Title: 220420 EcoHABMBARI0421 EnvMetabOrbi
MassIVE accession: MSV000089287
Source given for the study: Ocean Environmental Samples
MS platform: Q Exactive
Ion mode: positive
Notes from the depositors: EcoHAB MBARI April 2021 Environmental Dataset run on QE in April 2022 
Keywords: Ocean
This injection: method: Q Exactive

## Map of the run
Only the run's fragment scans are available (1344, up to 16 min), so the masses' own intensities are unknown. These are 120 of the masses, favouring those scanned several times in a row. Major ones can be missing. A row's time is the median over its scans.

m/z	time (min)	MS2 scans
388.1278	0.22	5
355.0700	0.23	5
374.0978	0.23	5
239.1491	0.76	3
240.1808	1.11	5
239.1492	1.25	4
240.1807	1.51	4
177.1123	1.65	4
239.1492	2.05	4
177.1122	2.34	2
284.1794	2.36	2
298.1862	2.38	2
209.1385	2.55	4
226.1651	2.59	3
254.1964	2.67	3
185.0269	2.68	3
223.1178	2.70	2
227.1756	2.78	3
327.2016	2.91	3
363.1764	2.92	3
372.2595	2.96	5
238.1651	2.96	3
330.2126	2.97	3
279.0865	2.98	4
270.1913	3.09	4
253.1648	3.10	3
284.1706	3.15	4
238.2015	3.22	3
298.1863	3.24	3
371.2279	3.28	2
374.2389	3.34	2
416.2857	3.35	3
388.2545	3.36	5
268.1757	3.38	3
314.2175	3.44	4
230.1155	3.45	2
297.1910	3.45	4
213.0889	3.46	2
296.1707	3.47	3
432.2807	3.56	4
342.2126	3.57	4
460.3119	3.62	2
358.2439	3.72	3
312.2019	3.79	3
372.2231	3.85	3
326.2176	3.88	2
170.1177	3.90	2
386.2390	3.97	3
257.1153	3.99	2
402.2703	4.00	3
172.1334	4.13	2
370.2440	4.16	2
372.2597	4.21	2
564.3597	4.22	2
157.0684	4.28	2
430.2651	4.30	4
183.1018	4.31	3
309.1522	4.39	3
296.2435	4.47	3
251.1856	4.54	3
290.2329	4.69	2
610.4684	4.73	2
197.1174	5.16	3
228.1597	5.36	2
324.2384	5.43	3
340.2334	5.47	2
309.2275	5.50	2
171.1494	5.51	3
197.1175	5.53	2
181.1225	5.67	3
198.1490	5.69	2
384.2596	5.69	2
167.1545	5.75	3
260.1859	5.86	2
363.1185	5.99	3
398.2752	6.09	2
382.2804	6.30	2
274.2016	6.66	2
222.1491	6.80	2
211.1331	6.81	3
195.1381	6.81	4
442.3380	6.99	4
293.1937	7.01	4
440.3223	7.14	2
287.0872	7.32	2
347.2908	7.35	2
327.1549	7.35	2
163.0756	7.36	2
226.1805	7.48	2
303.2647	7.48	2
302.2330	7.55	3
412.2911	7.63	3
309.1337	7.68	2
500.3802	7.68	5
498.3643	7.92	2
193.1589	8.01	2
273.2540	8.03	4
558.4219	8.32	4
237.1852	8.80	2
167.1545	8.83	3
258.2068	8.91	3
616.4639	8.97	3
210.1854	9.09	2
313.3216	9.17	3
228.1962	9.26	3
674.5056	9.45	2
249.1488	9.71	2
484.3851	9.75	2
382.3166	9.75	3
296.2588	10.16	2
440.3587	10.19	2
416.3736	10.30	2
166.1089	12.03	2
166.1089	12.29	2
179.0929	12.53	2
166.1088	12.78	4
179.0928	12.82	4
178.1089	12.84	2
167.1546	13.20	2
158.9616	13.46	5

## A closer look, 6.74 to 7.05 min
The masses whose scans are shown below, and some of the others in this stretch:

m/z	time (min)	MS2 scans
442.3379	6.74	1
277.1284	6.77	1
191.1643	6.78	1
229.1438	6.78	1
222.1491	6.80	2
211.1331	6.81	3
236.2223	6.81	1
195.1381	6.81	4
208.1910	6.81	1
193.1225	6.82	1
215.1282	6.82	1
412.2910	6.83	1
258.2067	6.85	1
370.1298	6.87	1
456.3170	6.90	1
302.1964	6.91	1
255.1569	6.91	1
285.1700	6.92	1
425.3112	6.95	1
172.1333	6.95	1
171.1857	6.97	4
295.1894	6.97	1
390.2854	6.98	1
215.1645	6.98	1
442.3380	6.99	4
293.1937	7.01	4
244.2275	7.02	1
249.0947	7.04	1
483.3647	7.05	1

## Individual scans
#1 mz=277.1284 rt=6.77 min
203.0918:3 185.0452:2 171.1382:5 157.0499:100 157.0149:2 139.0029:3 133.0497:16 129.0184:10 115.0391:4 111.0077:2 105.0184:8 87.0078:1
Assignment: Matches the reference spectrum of Triethyl citrate. Formula C12H20O7, ion [M+H]+, structure CCOC(=O)CC(O)(CC(=O)OCC)C(=O)OCC. Class: Carboxylic acids and derivatives.
Peak assignments: 203.0918 C9H15O5+ (C3H6O2 lost) | 157.0499 C7H9O4+ | 133.0497 C5H9O4+ | 129.0184 C5H5O4+ | 115.0391 C5H7O3+ | 111.0077 C5H3O3+ | 105.0184 C3H5O4+ | 87.0078 C3H3O3+

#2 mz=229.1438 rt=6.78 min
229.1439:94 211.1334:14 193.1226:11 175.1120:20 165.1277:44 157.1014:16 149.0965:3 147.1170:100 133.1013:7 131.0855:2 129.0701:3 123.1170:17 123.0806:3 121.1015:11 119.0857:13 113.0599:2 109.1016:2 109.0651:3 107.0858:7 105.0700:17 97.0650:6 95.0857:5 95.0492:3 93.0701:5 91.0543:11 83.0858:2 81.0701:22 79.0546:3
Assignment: [M+H]+ of C12H20O4. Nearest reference: FA 12:2;O2; the fit is partial. Only the carbons, unsaturation and extra oxygens of the chain are known. Belongs to fatty acid.
Peak assignments: 229.1439 precursor | 193.1226 C12H17O2+ (2 H2O lost) | 175.1120 C12H15O+ (3 H2O lost) | 165.1277 C11H17O+ (CH2O2 + H2O lost) | 157.1014 C12H13+ | 147.1170 C11H15+ | 133.1013 C10H13+ | 129.0701 C10H9+ | 123.1170 C9H15+ | 123.0806 C8H11O+ | 121.1015 C9H13+ | 119.0857 C9H11+ | 113.0599 C6H9O2+ | 109.1016 C8H13+ | 109.0651 C7H9O+ | 107.0858 C8H11+ | 105.0700 C8H9+ | 97.0650 C6H9O+ | 95.0857 C7H11+ | 95.0492 C6H7O+ | 93.0701 C7H9+ | 91.0543 C7H7+ | 83.0858 C6H11+ | 81.0701 C6H9+ | 79.0546 C6H7+

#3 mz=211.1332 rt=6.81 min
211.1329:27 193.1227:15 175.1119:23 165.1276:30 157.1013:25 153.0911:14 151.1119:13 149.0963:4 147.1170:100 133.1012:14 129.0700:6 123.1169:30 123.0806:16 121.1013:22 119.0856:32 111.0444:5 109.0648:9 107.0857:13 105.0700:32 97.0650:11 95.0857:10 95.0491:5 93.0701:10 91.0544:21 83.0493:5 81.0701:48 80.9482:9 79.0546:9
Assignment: Comes out with scan 2, and together they fit one molecule, C12H20O4, as [M+H]+ there and [M+H-H2O]+ here. A weak lead: FA 12:2;O2, C12H20O4, [M+H-H2O]+. (p = 0.51).
Peak assignments: 211.1329 precursor | 193.1227 C12H17O2+ (H2O lost) | 175.1119 C12H15O+ (2 H2O lost) | 165.1276 C11H17O+ (CH2O2 lost) | 157.1013 C12H13+ (3 H2O lost) | 153.0911 C9H13O2+ (C3H6O lost) | 151.1119 C10H15O+ (C2H4O2 lost) | 149.0963 C10H13O+ (C2H6O2 lost) | 147.1170 C11H15+ (CH2O2 + H2O lost) | 133.1012 C10H13+ (C2H6O3 lost) | 129.0700 C10H9+ | 123.1169 C9H15+ (C3H4O3 lost) | 123.0806 C8H11O+ (C4H8O2 lost) | 121.1013 C9H13+ (C3H6O3 lost) | 119.0856 C9H11+ (C3H8O3 lost) | 111.0444 C6H7O2+ | 109.0648 C7H9O+ | 107.0857 C8H11+ | 105.0700 C8H9+ | 97.0650 C6H9O+ | 95.0857 C7H11+ | 95.0491 C6H7O+ | 93.0701 C7H9+ | 91.0544 C7H7+ | 83.0493 C5H7O+ | 81.0701 C6H9+ | 79.0546 C6H7+

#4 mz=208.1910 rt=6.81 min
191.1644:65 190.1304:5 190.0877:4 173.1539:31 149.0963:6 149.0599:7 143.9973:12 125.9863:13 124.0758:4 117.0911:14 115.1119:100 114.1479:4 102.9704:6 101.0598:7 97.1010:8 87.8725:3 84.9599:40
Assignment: Likely formula C10H22O3 ([M+NH4]+, ion C10H26NO3+). (p = 0.88). Likely class: Organooxygen compounds.
Candidates for C10H22O3 [M+NH4]+, with the chance of each: 1-(1-butoxypropan-2-yloxy)propan-2-ol, CCCCOCC(C)OCC(C)O: 0.09 | 3-(3-butoxypropoxy)propan-1-ol, CCCCOCCCOCCCO (in silico): 0.03 | not listed: 0.88
Peak assignments: 191.1644 C10H23O3+ (NH3 lost) | 173.1539 C10H21O2+ (H2O + NH3 lost) | 115.1119 C7H15O+ | 101.0598 C5H9O2+ | 97.1010 C7H13+

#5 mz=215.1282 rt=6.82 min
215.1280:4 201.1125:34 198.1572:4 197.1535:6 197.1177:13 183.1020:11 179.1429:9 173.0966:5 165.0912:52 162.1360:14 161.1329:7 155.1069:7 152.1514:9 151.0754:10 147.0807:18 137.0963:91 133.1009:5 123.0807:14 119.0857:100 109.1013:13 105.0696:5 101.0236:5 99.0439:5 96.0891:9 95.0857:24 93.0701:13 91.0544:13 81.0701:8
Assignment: Likely formula C11H18O4 ([M+H]+, ion C11H19O4+). (p = 0.96).
Candidates for C11H18O4 [M+H]+, with the chance of each: 3-cyclohexyl-4-methoxy-4-oxobutanoic acid, COC(=O)C(CC(=O)O)C1CCCCC1: 0.08 | 2-(cyclohexylmethyl)-3-methoxy-3-oxopropanoic acid, COC(=O)C(CC1CCCCC1)C(=O)O: 0.04 | not listed: 0.88
Peak assignments: 215.1280 precursor | 201.1125 C10H17O4+ (CH2 lost) | 197.1177 C11H17O3+ (H2O lost) | 183.1020 C10H15O3+ (CH4O lost) | 165.0912 C10H13O2+ | 155.1069 C9H15O2+ (C2H4O2 lost) | 151.0754 C9H11O2+ | 147.0807 C10H11O+ | 137.0963 C9H13O+ (C2H6O3 lost) | 133.1009 C10H13+ | 123.0807 C8H11O+ (C3H8O3 lost) | 119.0857 C9H11+ | 109.1013 C8H13+ | 105.0696 C8H9+ | 101.0236 C4H5O3+ | 99.0439 C5H7O2+ | 95.0857 C7H11+ | 93.0701 C7H9+ | 91.0544 C7H7+ | 81.0701 C6H9+

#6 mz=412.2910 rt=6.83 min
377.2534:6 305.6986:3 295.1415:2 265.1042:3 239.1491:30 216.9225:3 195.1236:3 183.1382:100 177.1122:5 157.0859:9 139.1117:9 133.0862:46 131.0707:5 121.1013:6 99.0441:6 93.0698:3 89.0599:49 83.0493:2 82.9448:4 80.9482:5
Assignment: Likely formula C19H38O8 ([M+NH4]+, ion C19H42NO8+). (p = 0.96). Likely class: Fatty Acyls.
Peak assignments: 377.2534 C19H37O7+ (H2O + NH3 lost) | 239.1491 C10H23O6+ | 183.1382 C11H19O2+ | 177.1122 C8H17O4+ | 157.0859 C8H13O3+ | 139.1117 C9H15O+ | 133.0862 C6H13O3+ | 131.0707 C6H11O3+ | 121.1013 C9H13+ | 99.0441 C5H7O2+ | 89.0599 C4H9O2+

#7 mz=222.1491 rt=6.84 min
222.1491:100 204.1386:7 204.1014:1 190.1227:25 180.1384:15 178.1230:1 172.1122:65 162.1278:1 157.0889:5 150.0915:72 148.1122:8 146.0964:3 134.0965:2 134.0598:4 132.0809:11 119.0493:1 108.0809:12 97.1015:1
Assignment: Ion formula C13H20NO2+; adduct and structure open. (p = 0.99).
Peak assignments: 222.1491 precursor | 204.1386 C13H18NO+ (H2O lost) | 190.1227 C12H16NO+ (CH4O lost) | 180.1384 C11H18NO+ (C2H2O lost) | 172.1122 C12H14N+ | 150.0915 C9H12NO+ (C4H8O lost) | 148.1122 C10H14N+ (C3H6O2 lost) | 134.0598 C8H8NO+ (C5H12O lost) | 132.0809 C9H10N+ (C4H10O2 lost) | 108.0809 C7H10N+

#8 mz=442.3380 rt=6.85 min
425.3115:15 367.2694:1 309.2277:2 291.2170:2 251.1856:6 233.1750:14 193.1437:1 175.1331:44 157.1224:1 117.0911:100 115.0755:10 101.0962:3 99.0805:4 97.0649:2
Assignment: [M+NH4]+ of C21H44O8, probably PPG (7), CC(O)COC(C)COC(C)COC(C)COC(C)COC(C)COC(C)CO. (p = 0.76). Likely class: Organooxygen compounds.
Candidates for C21H44O8 [M+NH4]+, with the chance of each: PPG (7), CC(O)COC(C)COC(C)COC(C)COC(C)COC(C)COC(C)CO: 0.76 | CC(O)COCC(C)OCC(C)OCC(C)OCC(C)OCC(C)OCC(C)O: 0.04 | not listed: 0.20
Peak assignments: 425.3115 C21H45O8+ (NH3 lost) | 251.1856 C12H27O5+ | 233.1750 C12H25O4+ | 175.1331 C9H19O3+ | 117.0911 C6H13O2+ | 115.0755 C6H11O2+

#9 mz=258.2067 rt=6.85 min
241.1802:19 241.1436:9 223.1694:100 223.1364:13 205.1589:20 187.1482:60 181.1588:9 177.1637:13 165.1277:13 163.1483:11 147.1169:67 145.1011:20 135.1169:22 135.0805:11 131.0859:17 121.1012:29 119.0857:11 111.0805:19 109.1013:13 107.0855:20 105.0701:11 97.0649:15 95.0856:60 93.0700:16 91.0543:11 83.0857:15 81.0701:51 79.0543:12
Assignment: Likely formula C14H24O3 ([M+NH4]+, ion C14H28NO3+). (p = 0.97).
Peak assignments: 241.1802 C14H25O3+ (NH3 lost) | 223.1694 C14H23O2+ (H2O + NH3 lost) | 205.1589 C14H21O+ (2 H2O + NH3 lost) | 187.1482 C14H19+ | 181.1588 C12H21O+ (C2H7NO2 lost) | 177.1637 C13H21+ | 165.1277 C11H17O+ | 163.1483 C12H19+ | 147.1169 C11H15+ | 145.1011 C11H13+ | 135.1169 C10H15+ | 135.0805 C9H11O+ | 131.0859 C10H11+ | 121.1012 C9H13+ | 119.0857 C9H11+ | 111.0805 C7H11O+ | 109.1013 C8H13+ | 107.0855 C8H11+ | 105.0701 C8H9+ | 97.0649 C6H9O+ | 95.0856 C7H11+ | 93.0700 C7H9+ | 91.0543 C7H7+ | 83.0857 C6H11+ | 81.0701 C6H9+ | 79.0543 C6H7+

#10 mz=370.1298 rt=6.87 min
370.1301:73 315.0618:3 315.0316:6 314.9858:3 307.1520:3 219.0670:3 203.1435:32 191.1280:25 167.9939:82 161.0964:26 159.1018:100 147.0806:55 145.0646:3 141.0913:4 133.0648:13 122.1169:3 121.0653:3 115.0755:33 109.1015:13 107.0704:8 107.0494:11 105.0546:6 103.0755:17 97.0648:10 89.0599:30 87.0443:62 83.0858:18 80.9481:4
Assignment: Fragments with one fitting formula: 159.1018 C8H15O3+, 115.0755 C6H11O2+, 109.1015 C8H13+, 107.0704 C4H11O3+, 107.0494 C7H7O+, 105.0546 C4H9O3+, 103.0755 C5H11O2+, 97.0648 C6H9O+, 89.0599 C4H9O2+, 87.0443 C4H7O2+, 83.0858 C6H11+. Often a marker: 89.0599 (polyethylene glycol unit); isomers are possible. No formula scored well. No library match.

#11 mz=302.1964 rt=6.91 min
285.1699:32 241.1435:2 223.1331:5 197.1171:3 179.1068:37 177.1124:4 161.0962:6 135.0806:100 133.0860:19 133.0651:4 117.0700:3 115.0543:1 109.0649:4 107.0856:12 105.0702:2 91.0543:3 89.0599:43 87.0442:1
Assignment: Likely formula C15H24O5 ([M+NH4]+, ion C15H28NO5+). (p = 0.99).
Candidates for C15H24O5 [M+NH4]+, with the chance of each: 2-[2-[2-[2-(3-methylphenoxy)ethoxy]ethoxy]ethoxy]ethanol, Cc1cccc(OCCOCCOCCOCCO)c1: 0.13 | 2-[2-[2-[2-(4-methylphenoxy)ethoxy]ethoxy]ethoxy]ethanol, Cc1ccc(OCCOCCOCCOCCO)cc1: 0.11 | CC1=CC2OCCOCCOCCOCCOC2C=C1: 0.10 | not listed: 0.66
Peak assignments: 285.1699 C15H25O5+ (NH3 lost) | 223.1331 C13H19O3+ | 161.0962 C11H13O+ | 135.0806 C9H11O+ | 133.0860 C6H13O3+ | 107.0856 C8H11+ | 89.0599 C4H9O2+

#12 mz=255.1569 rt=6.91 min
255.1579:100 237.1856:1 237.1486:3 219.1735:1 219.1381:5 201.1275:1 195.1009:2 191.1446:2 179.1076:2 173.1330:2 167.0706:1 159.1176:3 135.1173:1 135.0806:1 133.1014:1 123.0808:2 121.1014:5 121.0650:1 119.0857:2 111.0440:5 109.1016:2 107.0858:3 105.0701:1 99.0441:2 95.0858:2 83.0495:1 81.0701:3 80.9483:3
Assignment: No formula scored well. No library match.

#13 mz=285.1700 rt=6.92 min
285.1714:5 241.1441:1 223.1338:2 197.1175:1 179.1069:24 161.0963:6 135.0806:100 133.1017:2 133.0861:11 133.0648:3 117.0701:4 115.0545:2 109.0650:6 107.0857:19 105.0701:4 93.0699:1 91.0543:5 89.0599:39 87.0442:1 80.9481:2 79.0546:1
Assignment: Comes out with scan 11, and the two masses fit one molecule, C15H24O5, as [M+NH4]+ there and [M+H]+ here. The ion is then C15H25O5+.
Candidates for C15H24O5 [M+H]+, with the chance of each: CC1=CC2OCCOCCOCCOCCOC2C=C1: 0.14 | 2-[2-[2-[2-(3-methylphenoxy)ethoxy]ethoxy]ethoxy]ethanol, Cc1cccc(OCCOCCOCCOCCO)c1: 0.11 | 2-[2-[2-[2-(4-methylphenoxy)ethoxy]ethoxy]ethoxy]ethanol, Cc1ccc(OCCOCCOCCOCCO)cc1: 0.11 | not listed: 0.64
Peak assignments: 285.1714 precursor | 179.1069 C11H15O2+ | 135.0806 C9H11O+ | 133.0861 C6H13O3+ | 117.0701 C9H9+ | 109.0650 C7H9O+ | 107.0857 C8H11+ | 105.0701 C8H9+ | 91.0543 C7H7+ | 89.0599 C4H9O2+

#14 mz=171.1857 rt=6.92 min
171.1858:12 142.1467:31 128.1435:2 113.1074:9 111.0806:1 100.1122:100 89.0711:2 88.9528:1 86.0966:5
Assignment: Likely formula C10H22N2 ([M+H]+, ion C10H23N2+). (p = 0.87).
Candidates for C10H22N2 [M+H]+, with the chance of each: N,N,N',N'-tetraethylethene-1,2-diamine, CCN(C=CN(CC)CC)CC: 0.17 | not listed: 0.83
Peak assignments: 171.1858 precursor | 113.1074 C6H13N2+ (C4H10 lost) | 100.1122 C6H14N+ (C4H9N lost) | 86.0966 C5H12N+ (C5H11N lost)

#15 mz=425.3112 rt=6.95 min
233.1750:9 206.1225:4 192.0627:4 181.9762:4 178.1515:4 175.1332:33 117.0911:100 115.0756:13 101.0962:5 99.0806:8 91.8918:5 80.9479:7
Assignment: Comes out with scan 8, and together they fit one molecule, C21H44O8, as [M+NH4]+ there and [M+H]+ here. Tentatively PPG (7), CC(O)COC(C)COC(C)COC(C)COC(C)COC(C)COC(C)CO (C21H44O8, [M+H]+). (p = 0.68). Likely class: Organooxygen compounds.
Candidates for C21H44O8 [M+H]+, with the chance of each: PPG (7), CC(O)COC(C)COC(C)COC(C)COC(C)COC(C)COC(C)CO: 0.68 | CC(O)COCC(C)OCC(C)OCC(C)OCC(C)OCC(C)OCC(C)O: 0.07 | OCCCOCCCOCCCOCCCOCCCOCCCOCCCO: 0.06 | not listed: 0.19
Peak assignments: 233.1750 C12H25O4+ | 175.1332 C9H19O3+ | 117.0911 C6H13O2+ | 115.0756 C6H11O2+ | 101.0962 C6H13O+ | 99.0806 C6H11O+

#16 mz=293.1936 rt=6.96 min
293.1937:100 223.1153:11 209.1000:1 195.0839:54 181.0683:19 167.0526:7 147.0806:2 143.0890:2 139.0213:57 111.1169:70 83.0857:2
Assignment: Ion formula C18H29OS+; adduct and structure open. (p = 0.99).
Peak assignments: 293.1937 precursor | 223.1153 C13H19OS+ (C5H10 lost) | 195.0839 C11H15OS+ (C7H14 lost) | 181.0683 C10H13OS+ | 167.0526 C9H11OS+ | 139.0213 C7H7OS+ | 111.1169 C8H15+

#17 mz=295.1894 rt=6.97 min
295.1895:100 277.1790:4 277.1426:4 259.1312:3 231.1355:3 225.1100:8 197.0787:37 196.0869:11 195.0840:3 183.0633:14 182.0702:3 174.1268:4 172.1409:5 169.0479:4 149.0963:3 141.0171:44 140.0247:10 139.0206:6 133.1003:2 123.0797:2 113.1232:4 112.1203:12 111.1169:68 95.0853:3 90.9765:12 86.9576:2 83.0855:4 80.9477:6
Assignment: Fragments with one fitting formula: 111.1169 C8H15+, 83.0855 C6H11+. No formula scored well. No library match.

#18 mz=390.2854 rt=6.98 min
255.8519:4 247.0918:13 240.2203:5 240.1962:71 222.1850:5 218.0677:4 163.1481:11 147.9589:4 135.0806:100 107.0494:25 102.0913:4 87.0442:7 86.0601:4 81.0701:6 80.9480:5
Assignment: Ranked ion formulas (unconfirmed): C20H40NO6+, score 0.85. Under C20H40NO6+: fragment formulas: 240.1962 C14H26NO2+, 163.1481 C12H19+, 135.0806 C9H11O+, 107.0494 C7H7O+, 87.0442 C4H7O2+, 81.0701 C6H9+. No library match.

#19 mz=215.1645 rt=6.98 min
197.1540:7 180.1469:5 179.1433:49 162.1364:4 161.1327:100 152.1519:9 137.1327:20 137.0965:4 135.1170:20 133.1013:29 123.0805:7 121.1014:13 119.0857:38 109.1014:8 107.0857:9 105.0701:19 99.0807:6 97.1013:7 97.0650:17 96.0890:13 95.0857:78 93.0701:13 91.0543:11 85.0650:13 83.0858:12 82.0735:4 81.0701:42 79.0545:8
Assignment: Likely formula C12H22O3 ([M+H]+, ion C12H23O3+). (p = 0.84).
Peak assignments: 197.1540 C12H21O2+ (H2O lost) | 179.1433 C12H19O+ (2 H2O lost) | 161.1327 C12H17+ (3 H2O lost) | 137.1327 C10H17+ (C2H6O3 lost) | 137.0965 C9H13O+ | 135.1170 C10H15+ | 133.1013 C10H13+ | 121.1014 C9H13+ | 119.0857 C9H11+ | 109.1014 C8H13+ | 107.0857 C8H11+ | 105.0701 C8H9+ | 99.0807 C6H11O+ | 97.1013 C7H13+ | 97.0650 C6H9O+ | 95.0857 C7H11+ | 93.0701 C7H9+ | 91.0543 C7H7+ | 85.0650 C5H9O+ | 83.0858 C6H11+ | 81.0701 C6H9+ | 79.0545 C6H7+

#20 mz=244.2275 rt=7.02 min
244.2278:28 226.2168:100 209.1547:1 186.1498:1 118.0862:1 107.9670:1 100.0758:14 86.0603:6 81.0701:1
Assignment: Likely formula C14H29NO2 ([M+H]+, ion C14H30NO2+). (p = 0.95).
Peak assignments: 244.2278 precursor | 226.2168 C14H28NO+ (H2O lost) | 100.0758 C5H10NO+ | 86.0603 C4H8NO+

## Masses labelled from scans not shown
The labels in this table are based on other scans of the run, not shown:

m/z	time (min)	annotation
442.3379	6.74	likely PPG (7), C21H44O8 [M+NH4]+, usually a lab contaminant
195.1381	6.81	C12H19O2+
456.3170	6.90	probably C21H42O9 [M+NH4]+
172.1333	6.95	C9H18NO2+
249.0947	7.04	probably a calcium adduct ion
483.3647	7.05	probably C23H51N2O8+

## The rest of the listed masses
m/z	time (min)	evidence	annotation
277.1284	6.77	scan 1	putatively Triethyl citrate, C12H20O7 [M+H]+, usually a lab contaminant
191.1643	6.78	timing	probably [M+H]+ of the molecule that gives 208.1910 (C10H22O3)
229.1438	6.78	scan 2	tentatively FA 12:2;O2 or an isomer, C12H20O4 [M+H]+
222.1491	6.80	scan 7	C13H20NO2+
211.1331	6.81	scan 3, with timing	probably [M+H-H2O]+ of the molecule that gives 229.1438 (tentatively FA 12:2;O2 or an isomer)
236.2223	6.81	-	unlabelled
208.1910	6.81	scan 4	probably C10H22O3 [M+NH4]+
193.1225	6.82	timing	probably [M+H-2H2O]+ of the molecule that gives 229.1438 (tentatively FA 12:2;O2 or an isomer)
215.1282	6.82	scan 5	probably C11H18O4 [M+H]+
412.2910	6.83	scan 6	probably C19H38O8 [M+NH4]+
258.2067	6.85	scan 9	probably C14H24O3 [M+NH4]+
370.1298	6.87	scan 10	unlabelled
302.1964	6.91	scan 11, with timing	probably [M+NH4]+ of the molecule that gives 285.1700 (C15H24O5)
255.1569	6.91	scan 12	unlabelled
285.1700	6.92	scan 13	probably C15H24O5 [M+H]+
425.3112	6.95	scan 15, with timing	probably [M+H]+ of the molecule that gives 442.3380 (likely PPG (7)), usually a lab contaminant
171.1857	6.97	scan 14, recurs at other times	probably C10H22N2 [M+H]+ (perhaps background, or a peak's tail)
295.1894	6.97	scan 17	unlabelled
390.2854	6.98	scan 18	unlabelled
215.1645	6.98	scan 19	probably C12H22O3 [M+H]+
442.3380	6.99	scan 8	likely PPG (7), C21H44O8 [M+NH4]+, usually a lab contaminant
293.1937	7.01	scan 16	C18H29OS+
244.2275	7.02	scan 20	probably C14H29NO2 [M+H]+

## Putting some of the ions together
- At 6.78 min, 3 masses probably come from one molecule, tentatively FA 12:2;O2 or an isomer (C12H20O4): 229.1438 [M+H]+, 211.1331 [M+H-H2O]+ and 193.1225 [M+H-2H2O]+.
- At 6.81 min, 2 masses probably come from one molecule, C10H22O3: 208.1910 [M+NH4]+ and 191.1643 [M+H]+.
- At 6.92 min, 2 masses probably come from one molecule, C15H24O5: 285.1700 [M+H]+ and 302.1964 [M+NH4]+.
- At 6.99 min, 2 masses probably come from one molecule, likely PPG (7) (C21H44O8), usually a lab contaminant: 442.3380 [M+NH4]+ and 425.3112 [M+H]+.